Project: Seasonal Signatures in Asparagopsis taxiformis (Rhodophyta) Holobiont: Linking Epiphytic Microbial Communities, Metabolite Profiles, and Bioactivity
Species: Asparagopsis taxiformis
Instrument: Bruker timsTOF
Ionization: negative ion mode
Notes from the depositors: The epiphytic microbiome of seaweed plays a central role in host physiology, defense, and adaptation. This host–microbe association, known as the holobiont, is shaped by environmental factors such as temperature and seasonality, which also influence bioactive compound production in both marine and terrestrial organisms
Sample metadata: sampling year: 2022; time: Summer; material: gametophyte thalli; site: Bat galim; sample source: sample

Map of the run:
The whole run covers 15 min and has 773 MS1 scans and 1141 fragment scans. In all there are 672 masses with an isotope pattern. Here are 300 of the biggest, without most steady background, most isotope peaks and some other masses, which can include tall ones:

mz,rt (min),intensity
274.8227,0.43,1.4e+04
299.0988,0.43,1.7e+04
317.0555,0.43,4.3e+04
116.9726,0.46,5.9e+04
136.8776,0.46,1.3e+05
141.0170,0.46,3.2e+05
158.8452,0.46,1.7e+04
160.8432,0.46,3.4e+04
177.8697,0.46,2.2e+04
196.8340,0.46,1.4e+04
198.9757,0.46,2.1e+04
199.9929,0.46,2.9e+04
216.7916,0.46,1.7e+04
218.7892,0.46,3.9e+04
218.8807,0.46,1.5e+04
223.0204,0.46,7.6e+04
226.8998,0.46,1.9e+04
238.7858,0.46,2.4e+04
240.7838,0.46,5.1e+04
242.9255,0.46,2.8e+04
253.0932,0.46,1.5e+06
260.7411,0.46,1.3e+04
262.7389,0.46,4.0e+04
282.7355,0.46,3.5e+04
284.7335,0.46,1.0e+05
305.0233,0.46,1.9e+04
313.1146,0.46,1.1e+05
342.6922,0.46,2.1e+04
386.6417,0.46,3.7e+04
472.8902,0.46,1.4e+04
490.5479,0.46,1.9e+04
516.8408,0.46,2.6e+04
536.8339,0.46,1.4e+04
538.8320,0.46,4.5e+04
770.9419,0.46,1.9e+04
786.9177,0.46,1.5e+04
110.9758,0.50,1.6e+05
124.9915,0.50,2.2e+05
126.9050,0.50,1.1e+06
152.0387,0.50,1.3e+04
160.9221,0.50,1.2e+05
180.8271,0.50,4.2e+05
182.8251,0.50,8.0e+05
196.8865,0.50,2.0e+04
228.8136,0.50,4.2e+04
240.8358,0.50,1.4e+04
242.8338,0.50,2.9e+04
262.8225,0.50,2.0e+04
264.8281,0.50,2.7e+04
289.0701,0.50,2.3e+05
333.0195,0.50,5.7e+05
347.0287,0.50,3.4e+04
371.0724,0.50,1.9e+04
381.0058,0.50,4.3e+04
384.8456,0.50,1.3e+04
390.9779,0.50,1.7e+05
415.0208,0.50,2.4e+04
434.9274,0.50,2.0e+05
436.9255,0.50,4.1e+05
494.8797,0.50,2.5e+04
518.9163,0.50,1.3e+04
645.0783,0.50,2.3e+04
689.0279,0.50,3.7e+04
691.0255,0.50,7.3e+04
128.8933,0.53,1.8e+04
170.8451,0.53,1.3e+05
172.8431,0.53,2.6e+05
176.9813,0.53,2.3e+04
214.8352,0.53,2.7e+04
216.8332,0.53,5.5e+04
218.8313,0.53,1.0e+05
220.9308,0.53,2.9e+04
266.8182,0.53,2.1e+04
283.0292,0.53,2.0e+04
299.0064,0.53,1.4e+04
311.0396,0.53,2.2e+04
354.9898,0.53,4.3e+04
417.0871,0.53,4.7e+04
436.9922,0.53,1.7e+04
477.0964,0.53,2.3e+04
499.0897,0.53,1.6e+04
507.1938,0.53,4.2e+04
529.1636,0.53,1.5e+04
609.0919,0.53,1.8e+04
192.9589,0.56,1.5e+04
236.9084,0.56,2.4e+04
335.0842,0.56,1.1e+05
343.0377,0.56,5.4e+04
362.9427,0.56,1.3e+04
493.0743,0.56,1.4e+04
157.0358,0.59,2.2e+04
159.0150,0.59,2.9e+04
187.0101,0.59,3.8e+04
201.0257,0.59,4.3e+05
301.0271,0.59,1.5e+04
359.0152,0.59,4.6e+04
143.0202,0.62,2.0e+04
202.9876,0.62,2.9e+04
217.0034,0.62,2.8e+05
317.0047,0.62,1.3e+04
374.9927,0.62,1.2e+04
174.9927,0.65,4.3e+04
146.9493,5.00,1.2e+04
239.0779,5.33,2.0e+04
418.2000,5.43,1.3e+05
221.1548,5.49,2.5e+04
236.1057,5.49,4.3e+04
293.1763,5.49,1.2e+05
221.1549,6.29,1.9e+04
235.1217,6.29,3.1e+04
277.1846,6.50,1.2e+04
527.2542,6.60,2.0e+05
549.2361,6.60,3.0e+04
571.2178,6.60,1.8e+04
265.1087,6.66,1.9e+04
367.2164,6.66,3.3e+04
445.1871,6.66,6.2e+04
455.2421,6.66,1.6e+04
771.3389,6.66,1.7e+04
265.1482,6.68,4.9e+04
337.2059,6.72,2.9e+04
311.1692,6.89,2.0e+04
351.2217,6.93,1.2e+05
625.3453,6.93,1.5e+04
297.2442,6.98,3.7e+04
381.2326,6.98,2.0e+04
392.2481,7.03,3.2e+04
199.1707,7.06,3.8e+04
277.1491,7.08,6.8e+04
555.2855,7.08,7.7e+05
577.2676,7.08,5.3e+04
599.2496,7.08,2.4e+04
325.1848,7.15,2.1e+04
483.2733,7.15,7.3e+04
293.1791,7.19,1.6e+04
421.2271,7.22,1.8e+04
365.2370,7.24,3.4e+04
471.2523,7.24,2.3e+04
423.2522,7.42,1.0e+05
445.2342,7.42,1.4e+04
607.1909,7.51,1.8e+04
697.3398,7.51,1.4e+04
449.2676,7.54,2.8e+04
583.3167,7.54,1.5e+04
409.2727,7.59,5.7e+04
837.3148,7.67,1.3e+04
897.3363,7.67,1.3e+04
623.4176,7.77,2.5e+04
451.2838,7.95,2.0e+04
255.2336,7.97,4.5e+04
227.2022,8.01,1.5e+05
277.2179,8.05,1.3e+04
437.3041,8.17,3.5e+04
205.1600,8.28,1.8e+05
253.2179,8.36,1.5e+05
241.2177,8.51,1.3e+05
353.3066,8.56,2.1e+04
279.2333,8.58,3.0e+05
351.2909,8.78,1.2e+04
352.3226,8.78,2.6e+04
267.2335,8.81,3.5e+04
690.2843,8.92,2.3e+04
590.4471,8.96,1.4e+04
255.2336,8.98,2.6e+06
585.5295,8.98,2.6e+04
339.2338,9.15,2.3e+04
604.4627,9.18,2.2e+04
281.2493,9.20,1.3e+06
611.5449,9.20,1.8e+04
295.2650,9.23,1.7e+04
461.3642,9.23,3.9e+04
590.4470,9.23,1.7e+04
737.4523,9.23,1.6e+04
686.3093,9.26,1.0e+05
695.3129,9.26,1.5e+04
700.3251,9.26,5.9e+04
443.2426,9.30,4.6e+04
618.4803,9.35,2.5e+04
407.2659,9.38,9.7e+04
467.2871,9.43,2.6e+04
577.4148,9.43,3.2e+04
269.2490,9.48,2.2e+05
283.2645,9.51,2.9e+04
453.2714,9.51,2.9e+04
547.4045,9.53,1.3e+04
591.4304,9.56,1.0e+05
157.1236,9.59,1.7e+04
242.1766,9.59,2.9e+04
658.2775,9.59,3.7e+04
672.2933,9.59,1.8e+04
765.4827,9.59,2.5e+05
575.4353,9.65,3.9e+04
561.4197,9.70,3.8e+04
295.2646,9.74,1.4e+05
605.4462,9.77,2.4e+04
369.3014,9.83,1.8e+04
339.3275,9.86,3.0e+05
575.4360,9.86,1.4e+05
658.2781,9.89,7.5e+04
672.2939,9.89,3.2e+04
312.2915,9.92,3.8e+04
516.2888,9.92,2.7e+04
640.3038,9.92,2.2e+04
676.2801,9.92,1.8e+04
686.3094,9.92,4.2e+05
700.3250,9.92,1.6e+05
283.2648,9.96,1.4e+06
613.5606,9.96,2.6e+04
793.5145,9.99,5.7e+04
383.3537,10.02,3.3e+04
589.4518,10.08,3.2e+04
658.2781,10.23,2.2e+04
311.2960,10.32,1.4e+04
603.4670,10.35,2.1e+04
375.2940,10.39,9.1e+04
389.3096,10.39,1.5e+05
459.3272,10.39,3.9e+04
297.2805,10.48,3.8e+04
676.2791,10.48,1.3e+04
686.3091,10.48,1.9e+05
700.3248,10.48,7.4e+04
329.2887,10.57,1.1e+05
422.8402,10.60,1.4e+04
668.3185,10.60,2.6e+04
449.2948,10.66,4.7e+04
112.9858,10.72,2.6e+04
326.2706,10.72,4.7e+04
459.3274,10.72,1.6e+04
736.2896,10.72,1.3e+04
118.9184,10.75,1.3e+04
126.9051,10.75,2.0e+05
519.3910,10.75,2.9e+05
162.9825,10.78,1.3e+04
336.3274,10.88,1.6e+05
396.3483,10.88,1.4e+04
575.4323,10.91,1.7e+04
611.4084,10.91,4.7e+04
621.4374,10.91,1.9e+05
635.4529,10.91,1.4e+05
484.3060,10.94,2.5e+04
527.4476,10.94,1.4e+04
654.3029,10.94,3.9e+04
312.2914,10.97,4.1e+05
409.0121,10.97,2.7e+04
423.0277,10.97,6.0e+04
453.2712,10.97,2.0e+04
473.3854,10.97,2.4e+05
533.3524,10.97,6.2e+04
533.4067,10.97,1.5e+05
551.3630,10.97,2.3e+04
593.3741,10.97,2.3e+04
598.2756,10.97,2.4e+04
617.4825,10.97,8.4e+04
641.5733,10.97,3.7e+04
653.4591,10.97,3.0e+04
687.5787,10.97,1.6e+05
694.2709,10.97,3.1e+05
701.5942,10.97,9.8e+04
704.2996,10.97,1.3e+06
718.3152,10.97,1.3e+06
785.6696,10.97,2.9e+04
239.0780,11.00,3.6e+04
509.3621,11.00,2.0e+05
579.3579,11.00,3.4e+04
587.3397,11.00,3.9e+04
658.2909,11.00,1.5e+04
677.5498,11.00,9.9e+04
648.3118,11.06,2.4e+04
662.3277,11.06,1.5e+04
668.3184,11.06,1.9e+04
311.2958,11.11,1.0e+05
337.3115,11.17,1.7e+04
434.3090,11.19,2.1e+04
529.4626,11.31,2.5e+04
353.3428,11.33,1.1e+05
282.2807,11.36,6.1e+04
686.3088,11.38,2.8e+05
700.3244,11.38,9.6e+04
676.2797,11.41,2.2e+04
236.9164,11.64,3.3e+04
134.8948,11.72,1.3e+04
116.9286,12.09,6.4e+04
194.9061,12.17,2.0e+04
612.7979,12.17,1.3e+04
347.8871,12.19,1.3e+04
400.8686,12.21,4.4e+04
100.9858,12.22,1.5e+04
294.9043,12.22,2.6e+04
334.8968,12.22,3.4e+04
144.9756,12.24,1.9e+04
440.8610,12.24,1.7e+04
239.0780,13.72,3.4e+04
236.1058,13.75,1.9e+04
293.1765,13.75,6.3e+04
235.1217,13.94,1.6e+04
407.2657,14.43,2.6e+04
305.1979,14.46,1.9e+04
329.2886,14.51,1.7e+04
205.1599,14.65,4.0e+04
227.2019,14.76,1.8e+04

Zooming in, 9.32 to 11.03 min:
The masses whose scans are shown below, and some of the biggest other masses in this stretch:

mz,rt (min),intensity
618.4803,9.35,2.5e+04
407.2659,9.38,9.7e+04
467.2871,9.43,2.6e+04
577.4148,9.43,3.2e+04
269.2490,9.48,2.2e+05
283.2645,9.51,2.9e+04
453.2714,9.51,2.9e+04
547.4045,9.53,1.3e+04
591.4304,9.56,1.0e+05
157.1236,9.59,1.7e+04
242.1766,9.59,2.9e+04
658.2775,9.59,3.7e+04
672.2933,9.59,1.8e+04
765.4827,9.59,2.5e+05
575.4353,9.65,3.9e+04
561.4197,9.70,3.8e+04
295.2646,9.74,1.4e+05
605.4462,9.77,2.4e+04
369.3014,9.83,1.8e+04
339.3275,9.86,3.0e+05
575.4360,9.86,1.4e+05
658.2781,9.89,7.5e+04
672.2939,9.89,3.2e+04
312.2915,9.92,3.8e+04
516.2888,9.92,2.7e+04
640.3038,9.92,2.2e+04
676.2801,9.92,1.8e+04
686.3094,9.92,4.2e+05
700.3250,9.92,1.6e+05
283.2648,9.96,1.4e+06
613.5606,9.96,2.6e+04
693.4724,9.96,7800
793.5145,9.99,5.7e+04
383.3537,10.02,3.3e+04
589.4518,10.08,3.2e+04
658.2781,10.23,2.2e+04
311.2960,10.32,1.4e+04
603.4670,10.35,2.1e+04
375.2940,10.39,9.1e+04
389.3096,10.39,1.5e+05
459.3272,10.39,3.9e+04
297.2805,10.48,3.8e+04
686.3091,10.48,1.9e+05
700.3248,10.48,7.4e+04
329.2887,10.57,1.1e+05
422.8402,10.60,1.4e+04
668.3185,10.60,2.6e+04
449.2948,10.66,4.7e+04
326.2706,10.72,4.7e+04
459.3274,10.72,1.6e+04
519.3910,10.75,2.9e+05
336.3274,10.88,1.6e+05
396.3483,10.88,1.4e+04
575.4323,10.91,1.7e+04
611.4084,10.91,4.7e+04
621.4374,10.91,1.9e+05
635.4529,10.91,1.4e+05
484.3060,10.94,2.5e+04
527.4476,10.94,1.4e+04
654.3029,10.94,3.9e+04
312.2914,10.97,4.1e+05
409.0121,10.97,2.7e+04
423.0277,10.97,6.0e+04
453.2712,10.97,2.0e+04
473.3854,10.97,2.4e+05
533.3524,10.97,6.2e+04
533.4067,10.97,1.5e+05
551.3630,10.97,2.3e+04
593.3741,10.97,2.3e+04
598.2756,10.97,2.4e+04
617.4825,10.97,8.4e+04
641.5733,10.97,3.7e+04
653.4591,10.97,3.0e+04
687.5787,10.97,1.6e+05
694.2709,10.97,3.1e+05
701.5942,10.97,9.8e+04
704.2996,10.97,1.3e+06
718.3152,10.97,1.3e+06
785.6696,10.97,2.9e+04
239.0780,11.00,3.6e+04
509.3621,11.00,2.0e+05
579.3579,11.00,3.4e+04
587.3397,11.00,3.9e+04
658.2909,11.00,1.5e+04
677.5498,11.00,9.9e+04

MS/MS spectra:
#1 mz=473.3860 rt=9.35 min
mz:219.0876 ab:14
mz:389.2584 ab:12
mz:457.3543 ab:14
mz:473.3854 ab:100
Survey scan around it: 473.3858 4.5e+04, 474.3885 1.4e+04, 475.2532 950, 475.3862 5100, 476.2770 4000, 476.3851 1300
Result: Ion formula probably C27H53O6-. This ion alone may not settle the call.
Peak formulas, by exact mass: 473.3854 precursor; 457.3543 C26H49O6-; 219.0876 C9H15O6-

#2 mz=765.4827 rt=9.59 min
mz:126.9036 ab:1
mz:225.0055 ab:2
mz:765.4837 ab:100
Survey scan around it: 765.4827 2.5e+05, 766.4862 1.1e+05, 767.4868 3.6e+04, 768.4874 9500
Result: Ion formula probably C39H73O12S-. A better scan would help confirm this.

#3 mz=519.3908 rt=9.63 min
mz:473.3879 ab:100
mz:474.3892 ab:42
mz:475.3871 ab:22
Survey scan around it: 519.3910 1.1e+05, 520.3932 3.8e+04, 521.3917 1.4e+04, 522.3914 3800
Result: Ion formula C28H55O8-; adduct and structure open. A better scan would help confirm this.

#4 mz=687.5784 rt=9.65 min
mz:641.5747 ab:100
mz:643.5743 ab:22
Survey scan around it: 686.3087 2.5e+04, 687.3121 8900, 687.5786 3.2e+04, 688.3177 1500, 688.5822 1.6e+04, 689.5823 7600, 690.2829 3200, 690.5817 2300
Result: Ion formula probably C40H79O8-. A better scan would help confirm this.
Peak formulas, by exact mass: 641.5747 C39H77O6-

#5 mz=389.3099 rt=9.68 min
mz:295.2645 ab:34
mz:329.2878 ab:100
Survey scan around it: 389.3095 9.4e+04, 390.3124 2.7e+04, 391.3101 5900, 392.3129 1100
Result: Ion formula probably C22H45O3S-. This ion alone may not settle the call.
Peak formulas, by exact mass: 329.2878 C20H41OS-; 295.2645 C19H35O2-

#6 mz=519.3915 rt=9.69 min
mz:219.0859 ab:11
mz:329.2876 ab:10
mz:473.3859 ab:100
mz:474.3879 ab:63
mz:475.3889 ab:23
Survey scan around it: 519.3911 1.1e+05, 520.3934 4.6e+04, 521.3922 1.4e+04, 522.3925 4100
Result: Ion formula C28H55O8-; adduct and structure open. A better scan would help confirm this.
Peak formulas, by exact mass: 473.3859 C27H53O6-

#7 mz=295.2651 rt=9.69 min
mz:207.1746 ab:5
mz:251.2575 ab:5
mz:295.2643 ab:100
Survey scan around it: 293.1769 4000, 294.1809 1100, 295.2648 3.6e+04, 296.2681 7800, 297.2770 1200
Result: Ion formula C19H35O2-; adduct and structure open. A better scan would help confirm this.
Peak formulas, by exact mass: 295.2643 precursor; 207.1746 C14H23O-

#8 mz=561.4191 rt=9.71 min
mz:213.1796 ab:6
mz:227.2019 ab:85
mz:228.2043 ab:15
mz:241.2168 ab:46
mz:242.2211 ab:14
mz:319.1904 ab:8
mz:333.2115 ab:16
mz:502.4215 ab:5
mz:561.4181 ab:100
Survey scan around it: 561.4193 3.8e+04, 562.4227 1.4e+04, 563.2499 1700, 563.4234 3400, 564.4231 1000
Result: Ion formula probably C31H61O6S-.
Peak formulas, by exact mass: 561.4181 precursor; 333.2115 C17H33O4S-; 241.2168 C15H29O2-; 227.2019 C14H27O2-

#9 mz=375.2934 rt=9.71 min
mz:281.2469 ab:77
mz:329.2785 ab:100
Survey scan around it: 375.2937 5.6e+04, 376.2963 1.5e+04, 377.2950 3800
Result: Ion formula probably C21H43O3S-. This ion alone may not settle the call. Some main peaks are unassigned, so the spectrum may be mixed.

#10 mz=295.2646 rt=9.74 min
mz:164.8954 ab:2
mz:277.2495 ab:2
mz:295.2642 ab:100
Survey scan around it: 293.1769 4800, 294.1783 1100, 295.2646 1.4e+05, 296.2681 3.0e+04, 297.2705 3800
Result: Ion formula probably C19H35O2-. A better scan would help confirm this.

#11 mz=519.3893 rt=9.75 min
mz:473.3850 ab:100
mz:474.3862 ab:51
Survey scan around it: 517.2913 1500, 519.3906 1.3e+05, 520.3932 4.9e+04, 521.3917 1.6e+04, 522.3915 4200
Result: Ion formula probably C28H55O8-.
Peak formulas, by exact mass: 473.3850 C27H53O6-

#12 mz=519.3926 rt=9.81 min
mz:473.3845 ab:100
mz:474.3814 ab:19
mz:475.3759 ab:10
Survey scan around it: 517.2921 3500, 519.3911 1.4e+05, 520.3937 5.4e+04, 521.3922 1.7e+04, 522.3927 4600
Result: Ion formula probably C28H55O8-.
Peak formulas, by exact mass: 473.3845 C27H53O6-

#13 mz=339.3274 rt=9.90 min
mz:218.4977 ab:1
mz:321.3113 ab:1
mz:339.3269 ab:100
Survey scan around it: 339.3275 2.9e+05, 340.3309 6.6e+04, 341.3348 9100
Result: Ion formula C22H43O2-; adduct and structure open. A better scan would help confirm this.

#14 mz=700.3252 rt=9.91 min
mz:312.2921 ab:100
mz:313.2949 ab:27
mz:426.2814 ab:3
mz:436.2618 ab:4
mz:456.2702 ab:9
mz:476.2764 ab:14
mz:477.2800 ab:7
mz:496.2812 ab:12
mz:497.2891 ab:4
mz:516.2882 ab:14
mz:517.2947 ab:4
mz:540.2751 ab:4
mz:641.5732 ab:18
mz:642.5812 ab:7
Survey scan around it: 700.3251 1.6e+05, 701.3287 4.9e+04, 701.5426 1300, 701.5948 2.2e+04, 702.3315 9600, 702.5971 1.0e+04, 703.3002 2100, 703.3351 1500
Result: Ion C37H43FN7O6-; neutral C37H44FN7O6, RDBE 19; structure open.

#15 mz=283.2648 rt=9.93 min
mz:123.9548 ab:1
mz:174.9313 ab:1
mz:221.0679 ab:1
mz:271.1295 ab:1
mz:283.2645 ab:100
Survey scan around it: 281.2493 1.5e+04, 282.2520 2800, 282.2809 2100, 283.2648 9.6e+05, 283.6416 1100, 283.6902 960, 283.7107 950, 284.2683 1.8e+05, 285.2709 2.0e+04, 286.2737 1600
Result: Ion formula C18H35O2-; adduct and structure open.

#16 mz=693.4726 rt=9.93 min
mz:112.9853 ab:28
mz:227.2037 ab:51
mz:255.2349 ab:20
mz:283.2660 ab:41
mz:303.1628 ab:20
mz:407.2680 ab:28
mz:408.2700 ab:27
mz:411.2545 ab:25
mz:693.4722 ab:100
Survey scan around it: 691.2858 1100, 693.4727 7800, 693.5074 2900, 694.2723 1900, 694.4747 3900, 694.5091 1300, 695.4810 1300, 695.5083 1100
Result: Ion formula C36H70O10P-; adduct and structure open. A better scan would help confirm this.

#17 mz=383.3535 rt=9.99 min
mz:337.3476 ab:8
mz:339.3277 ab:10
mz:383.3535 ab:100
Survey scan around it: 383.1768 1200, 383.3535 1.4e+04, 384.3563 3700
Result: Ion formula C24H47O3-; adduct and structure open. A better scan would help confirm this.
Peak formulas, by exact mass: 383.3535 precursor; 339.3277 C22H43O2-; 337.3476 C23H45O-

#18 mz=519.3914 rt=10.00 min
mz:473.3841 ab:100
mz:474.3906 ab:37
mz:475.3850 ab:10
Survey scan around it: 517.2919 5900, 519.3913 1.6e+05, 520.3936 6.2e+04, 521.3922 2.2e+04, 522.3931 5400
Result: Ion formula probably C28H55O8-.
Peak formulas, by exact mass: 473.3841 C27H53O6-

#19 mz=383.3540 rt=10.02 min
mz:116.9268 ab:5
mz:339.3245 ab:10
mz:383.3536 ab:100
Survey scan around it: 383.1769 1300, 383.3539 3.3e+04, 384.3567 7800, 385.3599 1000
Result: Ion formula C24H47O3-; adduct and structure open. A better scan would help confirm this.

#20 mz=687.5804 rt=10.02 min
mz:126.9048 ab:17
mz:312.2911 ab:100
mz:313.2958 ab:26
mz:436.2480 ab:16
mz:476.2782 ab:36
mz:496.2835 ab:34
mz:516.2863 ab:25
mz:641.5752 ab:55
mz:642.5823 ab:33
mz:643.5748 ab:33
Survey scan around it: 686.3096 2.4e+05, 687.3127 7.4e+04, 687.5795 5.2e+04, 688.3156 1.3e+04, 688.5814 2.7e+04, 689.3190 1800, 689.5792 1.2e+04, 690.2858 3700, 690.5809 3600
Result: Ion formula probably C40H79O8-. A better scan would help confirm this. Some main peaks are unassigned, so the spectrum may be mixed. The spectrum may be mixed.

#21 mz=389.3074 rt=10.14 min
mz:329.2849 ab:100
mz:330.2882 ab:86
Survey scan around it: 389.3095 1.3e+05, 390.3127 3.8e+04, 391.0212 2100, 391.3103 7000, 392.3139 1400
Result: Ion formula C25H41O3-; adduct and structure open. A better scan would help confirm this.
Peak formulas, by exact mass: 329.2849 C23H37O-
Candidates for C23H38O [M+CH3COO]-, with the chance of each: 3-heptadec-7-enylphenol, CCCCCCCCCC=CCCCCCCc1cccc(O)c1: 16%; not listed: 84%

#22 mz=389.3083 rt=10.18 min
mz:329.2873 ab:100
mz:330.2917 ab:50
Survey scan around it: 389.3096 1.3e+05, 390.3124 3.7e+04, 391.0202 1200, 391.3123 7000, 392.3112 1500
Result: Ion formula C25H41O3-; adduct and structure open. A better scan would help confirm this.

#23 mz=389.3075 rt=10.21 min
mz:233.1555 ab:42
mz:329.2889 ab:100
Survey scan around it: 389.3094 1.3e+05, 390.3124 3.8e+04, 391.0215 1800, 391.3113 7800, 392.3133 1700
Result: Ion formula C25H41O3-; adduct and structure open. A better scan would help confirm this. Some main peaks are unassigned, so the spectrum may be mixed.

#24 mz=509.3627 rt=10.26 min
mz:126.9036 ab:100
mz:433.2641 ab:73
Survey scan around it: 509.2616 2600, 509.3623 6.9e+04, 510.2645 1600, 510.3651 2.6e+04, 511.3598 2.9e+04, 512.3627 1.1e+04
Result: Ion formula probably C27H54ClO6-. This ion alone may not settle the call. Some main peaks are unassigned, so the spectrum may be mixed.

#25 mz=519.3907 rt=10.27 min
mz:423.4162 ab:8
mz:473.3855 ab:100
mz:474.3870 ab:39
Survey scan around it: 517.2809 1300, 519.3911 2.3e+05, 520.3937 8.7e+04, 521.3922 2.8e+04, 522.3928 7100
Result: Ion formula probably C28H55O8-.
Peak formulas, by exact mass: 473.3855 C27H53O6-

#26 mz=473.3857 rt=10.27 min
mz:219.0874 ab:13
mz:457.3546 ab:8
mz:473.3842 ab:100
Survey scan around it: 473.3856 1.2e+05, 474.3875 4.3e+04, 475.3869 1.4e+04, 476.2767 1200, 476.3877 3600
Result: Ion formula probably C27H53O6-. A better scan would help confirm this.
Peak formulas, by exact mass: 473.3842 precursor; 457.3546 C26H49O6-; 219.0874 C9H15O6-

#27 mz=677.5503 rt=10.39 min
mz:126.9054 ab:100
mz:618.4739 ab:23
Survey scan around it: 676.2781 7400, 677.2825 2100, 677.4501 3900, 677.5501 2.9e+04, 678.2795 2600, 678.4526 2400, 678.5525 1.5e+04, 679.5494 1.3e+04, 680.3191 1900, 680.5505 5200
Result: This mass peaks at the same time as that of scan 4, and together they fit one molecule, C39H78O6, as [M+HCOO]- there and [M+Cl]- here. Without that clue: Likely inorganic or metal-containing ion. A better scan would help confirm this.

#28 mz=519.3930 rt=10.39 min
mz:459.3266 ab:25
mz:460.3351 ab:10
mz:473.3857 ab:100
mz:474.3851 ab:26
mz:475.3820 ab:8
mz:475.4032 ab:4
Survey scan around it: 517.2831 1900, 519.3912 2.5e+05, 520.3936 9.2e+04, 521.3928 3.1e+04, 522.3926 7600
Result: Ion formula probably C28H55O8-. A better scan would help confirm this.
Peak formulas, by exact mass: 473.3857 C27H53O6-

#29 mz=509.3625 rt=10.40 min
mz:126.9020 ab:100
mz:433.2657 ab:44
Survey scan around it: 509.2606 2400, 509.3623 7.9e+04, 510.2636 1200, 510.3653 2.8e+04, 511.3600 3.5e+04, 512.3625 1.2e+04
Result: Ion formula probably C27H54ClO6-. This ion alone may not settle the call. Some main peaks are unassigned, so the spectrum may be mixed.

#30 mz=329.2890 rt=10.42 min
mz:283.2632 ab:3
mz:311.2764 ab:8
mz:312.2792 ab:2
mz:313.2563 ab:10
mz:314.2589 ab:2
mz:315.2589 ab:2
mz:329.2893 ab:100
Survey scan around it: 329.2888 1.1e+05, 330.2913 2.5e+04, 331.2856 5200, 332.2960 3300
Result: Ion formula probably C20H41OS-. A better scan would help confirm this.

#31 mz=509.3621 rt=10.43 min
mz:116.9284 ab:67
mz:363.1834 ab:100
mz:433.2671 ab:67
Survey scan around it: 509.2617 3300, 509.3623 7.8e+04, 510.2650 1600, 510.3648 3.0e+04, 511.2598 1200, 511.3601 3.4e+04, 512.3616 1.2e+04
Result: Ion formula probably C27H54ClO6-. This ion alone may not settle the call. Some main peaks are unassigned, so the spectrum may be mixed.

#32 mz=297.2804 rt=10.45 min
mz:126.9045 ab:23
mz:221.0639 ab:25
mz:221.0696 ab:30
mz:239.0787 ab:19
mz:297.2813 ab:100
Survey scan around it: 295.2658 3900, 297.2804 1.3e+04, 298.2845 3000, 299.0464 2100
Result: Ion formula C19H37O2-; adduct and structure open.

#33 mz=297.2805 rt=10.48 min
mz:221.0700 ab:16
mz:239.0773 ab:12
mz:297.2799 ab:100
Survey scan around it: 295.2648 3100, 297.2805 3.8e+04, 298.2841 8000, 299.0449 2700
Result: Likely formula C19H38O2 ([M-H]-, ion C19H37O2-).

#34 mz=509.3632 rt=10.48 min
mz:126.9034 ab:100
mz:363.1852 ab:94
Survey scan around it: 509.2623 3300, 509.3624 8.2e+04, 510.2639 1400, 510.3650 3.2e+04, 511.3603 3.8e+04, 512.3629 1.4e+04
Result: Ion formula probably C33H49O4-. A better scan would help confirm this. Some main peaks are unassigned, so the spectrum may be mixed.

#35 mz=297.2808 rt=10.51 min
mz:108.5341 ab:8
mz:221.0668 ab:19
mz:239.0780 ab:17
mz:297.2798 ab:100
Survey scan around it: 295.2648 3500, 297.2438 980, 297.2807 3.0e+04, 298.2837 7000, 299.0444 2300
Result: Likely formula C19H38O2 ([M-H]-, ion C19H37O2-).

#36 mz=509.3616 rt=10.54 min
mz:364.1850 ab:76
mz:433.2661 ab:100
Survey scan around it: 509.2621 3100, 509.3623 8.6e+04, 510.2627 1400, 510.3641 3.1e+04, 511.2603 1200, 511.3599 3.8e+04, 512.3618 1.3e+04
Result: Ion formula probably C33H49O4-. A better scan would help confirm this. Some main peaks are unassigned, so the spectrum may be mixed.

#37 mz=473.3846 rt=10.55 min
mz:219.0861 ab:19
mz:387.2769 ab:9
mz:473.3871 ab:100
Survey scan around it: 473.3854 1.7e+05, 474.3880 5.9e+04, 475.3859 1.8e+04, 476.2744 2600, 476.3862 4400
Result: Ion formula C27H53O6-; adduct and structure open. A better scan would help confirm this.

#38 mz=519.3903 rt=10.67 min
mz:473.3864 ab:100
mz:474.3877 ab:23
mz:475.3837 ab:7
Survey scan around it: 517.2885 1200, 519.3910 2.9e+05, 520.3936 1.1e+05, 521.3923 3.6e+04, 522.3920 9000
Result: Ion formula probably C28H55O8-.
Peak formulas, by exact mass: 473.3864 C27H53O6-

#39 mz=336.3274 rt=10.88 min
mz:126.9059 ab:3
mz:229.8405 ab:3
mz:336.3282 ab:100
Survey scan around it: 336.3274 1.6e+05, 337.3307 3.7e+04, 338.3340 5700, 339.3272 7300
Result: Ion formula probably C22H42NO-. This ion alone may not settle the call.

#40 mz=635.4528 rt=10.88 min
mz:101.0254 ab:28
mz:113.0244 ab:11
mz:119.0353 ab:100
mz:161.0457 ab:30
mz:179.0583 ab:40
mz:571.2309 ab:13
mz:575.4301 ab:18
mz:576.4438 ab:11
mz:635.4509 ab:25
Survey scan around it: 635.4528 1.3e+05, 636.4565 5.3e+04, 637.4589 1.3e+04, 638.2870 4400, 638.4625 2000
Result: Tentatively Daucosterol, CCC(CCC(C)C1CCC2C3CC=C4CC(OC5OC(CO)C(O)C(O)C5O)CCC4(C)C3CCC12C)C(C)C or a related isomer (C35H60O6, [M+CH3COO]-). Likely class: Steroids and steroid derivatives.
Peak formulas, by exact mass: 635.4509 precursor; 575.4301 C35H59O6-; 161.0457 C6H9O5-; 119.0353 C4H7O4-; 113.0244 C5H5O3-; 101.0254 C4H5O3-
Candidates for C35H60O6 [M+CH3COO]-, with the chance of each: Daucosterol, CCC(CCC(C)C1CCC2C3CC=C4CC(OC5OC(CO)C(O)C(O)C5O)CCC4(C)C3CCC12C)C(C)C: 38%; CCC(CCC(C)C1CCC2C3CC=C4CC(OC5OC(CO)C(O)C(O)C5O)CCC4(C)C3CC(C)C12)C(C)C: 4%; CCC(CCC(C)C1CCC2(C)C3CC=C4CC(OC5OC(CO)C(O)C(O)C5O)CCC4C3CCC12C)C(C)C: 3%; not listed: 55%

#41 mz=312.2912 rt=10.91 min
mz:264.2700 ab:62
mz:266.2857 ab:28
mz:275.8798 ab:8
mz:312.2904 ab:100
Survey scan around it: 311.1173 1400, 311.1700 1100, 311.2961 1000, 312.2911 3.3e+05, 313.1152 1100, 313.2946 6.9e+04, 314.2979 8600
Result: Ion formula C19H38NO2-; adduct and structure open.
Peak formulas, by exact mass: 312.2904 precursor; 266.2857 C18H36N-; 264.2700 C18H34N-

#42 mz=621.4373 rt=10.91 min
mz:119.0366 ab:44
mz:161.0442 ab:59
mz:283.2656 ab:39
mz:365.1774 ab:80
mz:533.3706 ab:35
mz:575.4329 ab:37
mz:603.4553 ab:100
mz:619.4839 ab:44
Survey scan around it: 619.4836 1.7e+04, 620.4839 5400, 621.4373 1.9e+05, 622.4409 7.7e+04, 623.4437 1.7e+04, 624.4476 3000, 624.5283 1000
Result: Comes out with scan 40, and together they fit one molecule, C35H60O6, as [M+CH3COO]- there and [M+HCOO]- here. The ion is then C36H61O8-.

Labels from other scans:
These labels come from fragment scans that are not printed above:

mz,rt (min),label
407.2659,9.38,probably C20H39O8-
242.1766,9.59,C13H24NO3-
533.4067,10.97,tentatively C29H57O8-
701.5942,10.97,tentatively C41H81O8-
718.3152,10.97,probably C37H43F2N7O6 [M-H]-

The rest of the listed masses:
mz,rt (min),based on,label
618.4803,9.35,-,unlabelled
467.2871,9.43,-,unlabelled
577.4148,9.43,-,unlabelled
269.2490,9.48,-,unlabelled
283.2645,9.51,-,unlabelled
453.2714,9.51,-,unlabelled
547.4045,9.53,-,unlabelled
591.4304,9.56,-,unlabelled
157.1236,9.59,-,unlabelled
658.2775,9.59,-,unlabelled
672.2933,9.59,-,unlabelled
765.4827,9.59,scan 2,tentatively C39H73O12S-
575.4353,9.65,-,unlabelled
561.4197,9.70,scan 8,tentatively C31H61O6S-
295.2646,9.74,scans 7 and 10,probably C19H35O2-
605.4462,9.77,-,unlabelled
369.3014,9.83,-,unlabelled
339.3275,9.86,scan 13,probably C22H43O2-
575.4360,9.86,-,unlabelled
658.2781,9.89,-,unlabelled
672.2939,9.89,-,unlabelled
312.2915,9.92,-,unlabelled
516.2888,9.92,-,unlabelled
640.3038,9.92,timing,probably [M-H]- of the molecule that gives 700.3250 (C35H40FN7O4)
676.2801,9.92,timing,probably [M+Cl]- of the molecule that gives 700.3250 (C35H40FN7O4)
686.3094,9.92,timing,probably [M+HCOO]- of the molecule that gives 700.3250 (C35H40FN7O4)
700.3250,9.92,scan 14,"C37H43FN7O6-, which with 640.3038, 686.3094 and 676.2801 fits [M+CH3COO]- of C35H40FN7O4"
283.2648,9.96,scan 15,probably C18H35O2-
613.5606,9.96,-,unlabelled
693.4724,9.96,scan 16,probably C36H70O10P-
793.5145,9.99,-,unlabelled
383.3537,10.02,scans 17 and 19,probably C24H47O3-
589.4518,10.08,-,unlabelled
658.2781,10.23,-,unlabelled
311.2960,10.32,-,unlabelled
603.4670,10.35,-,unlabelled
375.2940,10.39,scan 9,tentatively C21H43O3S- (the spectrum may be mixed)
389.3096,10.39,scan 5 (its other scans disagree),tentatively C22H45O3S-
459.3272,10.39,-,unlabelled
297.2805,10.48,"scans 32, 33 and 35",probably C19H38O2 [M-H]-
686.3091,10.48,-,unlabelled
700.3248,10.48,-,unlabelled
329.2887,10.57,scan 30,tentatively C20H41OS-
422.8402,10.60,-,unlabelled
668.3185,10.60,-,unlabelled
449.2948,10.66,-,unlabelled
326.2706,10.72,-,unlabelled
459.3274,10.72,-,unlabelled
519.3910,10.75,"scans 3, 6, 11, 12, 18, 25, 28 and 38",probably C28H55O8-
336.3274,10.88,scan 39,tentatively C22H42NO-
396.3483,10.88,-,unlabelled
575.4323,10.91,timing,probably [M-H]- of the molecule that gives 635.4529 (tentatively Daucosterol or an isomer)
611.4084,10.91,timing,probably [M+Cl]- of the molecule that gives 635.4529 (tentatively Daucosterol or an isomer)
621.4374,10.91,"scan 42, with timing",probably [M+HCOO]- of the molecule that gives 635.4529 (tentatively Daucosterol or an isomer)
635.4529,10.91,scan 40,"tentatively Daucosterol or an isomer, C35H60O6 [M+CH3COO]-"
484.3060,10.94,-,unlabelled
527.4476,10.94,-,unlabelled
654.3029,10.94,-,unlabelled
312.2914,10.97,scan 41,C19H38NO2-
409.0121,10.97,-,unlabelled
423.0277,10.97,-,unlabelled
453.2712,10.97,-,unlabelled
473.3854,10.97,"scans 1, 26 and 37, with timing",probably [M-H]- of the molecule that gives 533.4067 (tentatively C27H54O6)
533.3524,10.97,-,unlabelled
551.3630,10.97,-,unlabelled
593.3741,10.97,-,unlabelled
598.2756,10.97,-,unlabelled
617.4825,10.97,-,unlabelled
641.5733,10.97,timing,probably [M-H]- of the molecule that gives 687.5787 (tentatively C39H78O6)
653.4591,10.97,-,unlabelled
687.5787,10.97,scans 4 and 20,"tentatively C40H79O8-, which with 641.5733 and 677.5498 fits [M+HCOO]- of C39H78O6"
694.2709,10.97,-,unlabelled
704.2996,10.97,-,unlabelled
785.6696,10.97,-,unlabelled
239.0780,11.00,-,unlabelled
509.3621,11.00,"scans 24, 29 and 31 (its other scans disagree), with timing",probably [M+Cl]- of the molecule that gives 533.4067 (tentatively C27H54O6)
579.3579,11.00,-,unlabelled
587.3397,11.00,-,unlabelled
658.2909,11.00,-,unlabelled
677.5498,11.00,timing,probably [M+Cl]- of the molecule that gives 687.5787 (tentatively C39H78O6)

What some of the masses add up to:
- At 9.92 min, 4 masses probably come from one molecule, C35H40FN7O4: 700.3250 [M+CH3COO]-, 640.3038 [M-H]-, 686.3094 [M+HCOO]- and 676.2801 [M+Cl]-.
- At 10.91 min, 4 masses probably come from one molecule, tentatively Daucosterol or an isomer (C35H60O6): 635.4529 [M+CH3COO]-, 575.4323 [M-H]-, 621.4374 [M+HCOO]- and 611.4084 [M+Cl]-.
- At 10.97 min, 3 masses probably come from one molecule, C39H78O6: 687.5787 [M+HCOO]-, 641.5733 [M-H]- and 677.5498 [M+Cl]-.
- At 10.97 min, 3 masses probably come from one molecule, C27H54O6: 533.4067 [M+CH3COO]-, 473.3854 [M-H]- and 509.3621 [M+Cl]-.